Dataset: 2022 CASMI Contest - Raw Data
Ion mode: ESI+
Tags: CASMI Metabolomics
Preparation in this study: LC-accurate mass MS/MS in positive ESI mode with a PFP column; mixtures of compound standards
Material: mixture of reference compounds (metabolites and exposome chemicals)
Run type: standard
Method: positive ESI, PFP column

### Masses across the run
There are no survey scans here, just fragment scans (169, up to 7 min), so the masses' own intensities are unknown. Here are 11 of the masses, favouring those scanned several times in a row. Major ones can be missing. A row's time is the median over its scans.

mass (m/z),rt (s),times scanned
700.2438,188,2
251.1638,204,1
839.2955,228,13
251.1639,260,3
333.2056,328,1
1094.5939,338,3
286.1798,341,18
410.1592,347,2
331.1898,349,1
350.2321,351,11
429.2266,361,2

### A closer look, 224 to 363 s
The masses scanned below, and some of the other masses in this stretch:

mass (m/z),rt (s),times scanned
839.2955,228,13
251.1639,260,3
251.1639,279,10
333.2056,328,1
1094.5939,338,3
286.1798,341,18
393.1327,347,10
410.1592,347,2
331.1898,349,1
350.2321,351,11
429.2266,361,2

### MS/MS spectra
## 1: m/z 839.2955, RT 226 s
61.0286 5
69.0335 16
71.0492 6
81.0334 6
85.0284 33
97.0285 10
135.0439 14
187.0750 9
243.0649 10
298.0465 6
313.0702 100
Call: [M+H]+ of C39H50O20; a weak lead is COc1ccc(-c2oc3c(CC=C(C)C)c(OC4OC(CO)C(O)C(O)C4O)cc(O)c3c(=O)c2OC2OC(CO)C(O)C(O)C2OC2OC(C)C(O)C(O)C2O)cc1 or something close to it. Estimated probability 0.51. Likely class: Flavonoids.
Peak assignments: 313.0702 C17H13O6+; 243.0649 C14H11O4+; 187.0750 C12H11O2+; 135.0439 C8H7O2+; 97.0285 C5H5O2+; 85.0284 C4H5O2+; 81.0334 C5H5O+; 71.0492 C4H7O+; 69.0335 C4H5O+; 61.0286 C2H5O2+
Possible structures for C39H50O20 [M+H]+ (probability): 0.15 COc1ccc(-c2oc3c(CC=C(C)C)c(OC4OC(CO)C(O)C(O)C4O)cc(O)c3c(=O)c2OC2OC(CO)C(O)C(O)C2OC2OC(C)C(O)C(O)C2O)cc1; 0.06 Epimedin A1, COc1ccc(-c2oc3c(CC=C(C)C)c(OC4OC(CO)C(O)C(O)C4O)cc(O)c3c(=O)c2OC2OC(C)C(O)C(OC3OC(CO)C(O)C(O)C3O)C2O)cc1; 0.04 Epimedin A, COc1ccc(-c2oc3c(CC=C(C)C)c(OC4OC(CO)C(O)C(O)C4O)cc(O)c3c(=O)c2OC2OC(C)C(O)C(O)C2OC2OC(CO)C(O)C(O)C2O)cc1; 0.75 none of these

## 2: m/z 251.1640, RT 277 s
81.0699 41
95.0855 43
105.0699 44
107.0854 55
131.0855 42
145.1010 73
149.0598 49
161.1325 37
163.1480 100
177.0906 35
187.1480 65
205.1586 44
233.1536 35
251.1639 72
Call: Level 3: related to the [M+H]+ ion of Alloalantolactone, C=C1C(=O)OC2CC3(C)CCCC(C)=C3CC12, with +H2O (+18.0106 Da). (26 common, 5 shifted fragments) Ion formula C15H23O3+. The link is tentative.
Peak assignments: 251.1639 precursor; 233.1536 C15H21O2+ loss of H2O; 205.1586 C14H21O+ loss of CH2O2; 187.1480 C14H19+ loss of CH2O2 + H2O; 177.0906 C11H13O2+ loss of C4H10O; 161.1325 C12H17+ loss of C3H6O3; 145.1010 C11H13+ loss of C4H10O3; 131.0855 C10H11+ loss of C5H12O3; 107.0854 C8H11+ loss of C7H12O3; 105.0699 C8H9+ loss of C7H14O3; 95.0855 C7H11+ loss of C8H12O3; 81.0699 C6H9+ loss of C9H14O3

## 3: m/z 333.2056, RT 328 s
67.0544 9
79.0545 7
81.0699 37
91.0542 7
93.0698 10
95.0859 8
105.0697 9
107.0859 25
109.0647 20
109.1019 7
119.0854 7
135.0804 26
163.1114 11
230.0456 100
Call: C20H29O4+; most likely C20H28O4 as [M+H]+. No structure assigned. Estimated probability 0.78.
Peak assignments: 163.1114 C11H15O+ loss of C9H14O3; 135.0804 C9H11O+ loss of C11H18O3; 119.0854 C9H11+; 109.1019 C8H13+; 109.0647 C7H9O+; 107.0859 C8H11+; 105.0697 C8H9+; 95.0859 C7H11+; 93.0698 C7H9+; 91.0542 C7H7+; 81.0699 C6H9+; 79.0545 C6H7+; 67.0544 C5H7+

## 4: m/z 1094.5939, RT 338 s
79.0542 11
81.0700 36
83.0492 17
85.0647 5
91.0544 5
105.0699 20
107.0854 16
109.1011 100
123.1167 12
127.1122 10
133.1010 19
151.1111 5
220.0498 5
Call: C49H92NO25+; most likely C49H88O25 as [M+NH4]+. No structure assigned. Estimated probability 0.79. Likely class: Fatty Acyls. A better scan would help confirm this.
Peak assignments: 151.1111 C10H15O+; 133.1010 C10H13+; 127.1122 C8H15O+; 123.1167 C9H15+; 109.1011 C8H13+; 107.0854 C8H11+; 105.0699 C8H9+; 91.0544 C7H7+; 85.0647 C5H9O+; 83.0492 C5H7O+; 81.0700 C6H9+; 79.0542 C6H7+
Possible structures for C49H88O25 [M+NH4]+ (probability): 0.33 CCCCCC(CC(CC(=O)OC)OC1OC(CO)C(O)C(O)C1O)OC(=O)CC(CC(CCCCC)OC(=O)CC(O)CC(CCCCC)OC1OC(CO)C(O)C(O)C1O)OC1OC(CO)C(O)C(O)C1O; 0.13 CCCCCC(O)CC(CC(=O)OC(CCCCC)CC(CC(=O)OC(CCCCC)CC(CC(=O)OC)OC1OC(CO)C(O)C(O)C1O)OC1OC(CO)C(O)C(O)C1O)OC1OC(CO)C(O)C(O)C1O; 0.54 none of these

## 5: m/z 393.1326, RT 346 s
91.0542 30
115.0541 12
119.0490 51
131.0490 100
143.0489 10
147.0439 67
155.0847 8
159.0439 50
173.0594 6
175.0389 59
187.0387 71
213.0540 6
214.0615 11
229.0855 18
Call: [M+H]+ of C23H20O6; best candidate, uncertain: CC(C)(OC(=O)C=Cc1ccc(O)cc1)C1Cc2c(ccc3ccc(=O)oc23)O1. Estimated probability 0.60. Likely class: Coumarins and derivatives.
Peak assignments: 229.0855 C14H13O3+ loss of C9H8O3; 214.0615 C13H10O3+•; 213.0540 C13H9O3+ loss of C10H12O3; 187.0387 C11H7O3+; 175.0389 C10H7O3+; 173.0594 C11H9O2+; 159.0439 C10H7O2+; 155.0847 C12H11+; 147.0439 C9H7O2+; 143.0489 C10H7O+; 131.0490 C9H7O+; 119.0490 C8H7O+; 115.0541 C9H7+; 91.0542 C7H7+
Possible structures for C23H20O6 [M+H]+ (probability): 0.60 CC(C)(OC(=O)C=Cc1ccc(O)cc1)C1Cc2c(ccc3ccc(=O)oc23)O1; 0.05 CC(C)(OC(=O)C=Cc1ccc(O)cc1)C1Cc2cc3ccc(=O)oc3cc2O1; 0.03 CC1(C)Oc2ccc3ccc(=O)oc3c2CC1OC(=O)C=Cc1ccc(O)cc1; 0.32 none of these

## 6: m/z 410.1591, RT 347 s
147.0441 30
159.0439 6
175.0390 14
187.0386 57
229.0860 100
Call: Comes out with scan 5, and together they fit one molecule, C23H20O6, as [M+H]+ there and [M+NH4]+ here. [M+NH4]+ of C23H20O6; best candidate, uncertain: CC(C)(OC(=O)C=Cc1ccc(O)cc1)C1Cc2c(ccc3ccc(=O)oc23)O1. Estimated probability 0.62. Likely class: Coumarins and derivatives.
Peak assignments: 229.0860 C14H13O3+ loss of C9H11NO3; 187.0386 C11H7O3+; 175.0390 C10H7O3+; 159.0439 C10H7O2+; 147.0441 C9H7O2+
Possible structures for C23H20O6 [M+NH4]+ (probability): 0.62 CC(C)(OC(=O)C=Cc1ccc(O)cc1)C1Cc2c(ccc3ccc(=O)oc23)O1; 0.04 CC1(C)Oc2ccc3ccc(=O)oc3c2CC1OC(=O)C=Cc1ccc(O)cc1; 0.34 none of these

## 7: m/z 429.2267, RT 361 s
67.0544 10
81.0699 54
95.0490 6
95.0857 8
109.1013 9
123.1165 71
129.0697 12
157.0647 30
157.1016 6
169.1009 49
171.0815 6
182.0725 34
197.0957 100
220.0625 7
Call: [M+H]+ of C25H32O6; best candidate, uncertain: Chaetopenoid B, C=C(C(=O)O)C1(O)CC2(C)C(=CC1=O)C=CC(OC(=O)C=CC(C)=CC(C)CC)C2C. Estimated probability 0.54.
Peak assignments: 197.0957 C14H13O+; 182.0725 C13H10O+•; 169.1009 C13H13+; 157.1016 C12H13+; 157.0647 C11H9O+; 129.0697 C10H9+; 123.1165 C9H15+; 109.1013 C8H13+; 95.0857 C7H11+; 95.0490 C6H7O+; 81.0699 C6H9+; 67.0544 C5H7+
Possible structures for C25H32O6 [M+H]+ (probability): 0.54 Chaetopenoid B, C=C(C(=O)O)C1(O)CC2(C)C(=CC1=O)C=CC(OC(=O)C=CC(C)=CC(C)CC)C2C; 0.05 Dictyopanine B, C=C(C=O)CC1C(=O)C=C2C(OC(=O)C=CC(C)=CC(C)CC)CCC(C(=O)O)C21C; 0.41 none of these

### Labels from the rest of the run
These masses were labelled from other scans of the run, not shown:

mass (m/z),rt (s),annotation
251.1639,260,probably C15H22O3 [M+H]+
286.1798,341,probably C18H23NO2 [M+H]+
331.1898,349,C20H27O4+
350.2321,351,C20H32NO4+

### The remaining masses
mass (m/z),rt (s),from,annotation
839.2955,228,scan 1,"tentatively COc1ccc(-c2oc3c(CC=C(C)C)c(OC4OC(CO)C(O)C(O)C4O)cc(O)c3c(=O)c2OC2OC(CO)C(O)C(O)C2OC2OC(C)C(O)C(O)C2O)cc1 or an isomer, C39H50O20 [M+H]+"
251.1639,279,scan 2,C15H23O3+
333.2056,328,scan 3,probably C20H28O4 [M+H]+
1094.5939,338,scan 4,probably C49H88O25 [M+NH4]+
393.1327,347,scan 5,"tentatively CC(C)(OC(=O)C=Cc1ccc(O)cc1)C1Cc2c(ccc3ccc(=O)oc23)O1, C23H20O6 [M+H]+"
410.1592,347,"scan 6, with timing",probably [M+NH4]+ of the molecule that gives 393.1327 (C23H20O6)
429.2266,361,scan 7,"tentatively Chaetopenoid B, C25H32O6 [M+H]+"

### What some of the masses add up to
- At 347 s, 2 masses probably come from one molecule, tentatively CC(C)(OC(=O)C=Cc1ccc(O)cc1)C1Cc2c(ccc3ccc(=O)oc23)O1 (C23H20O6): 393.1327 [M+H]+ and 410.1592 [M+NH4]+.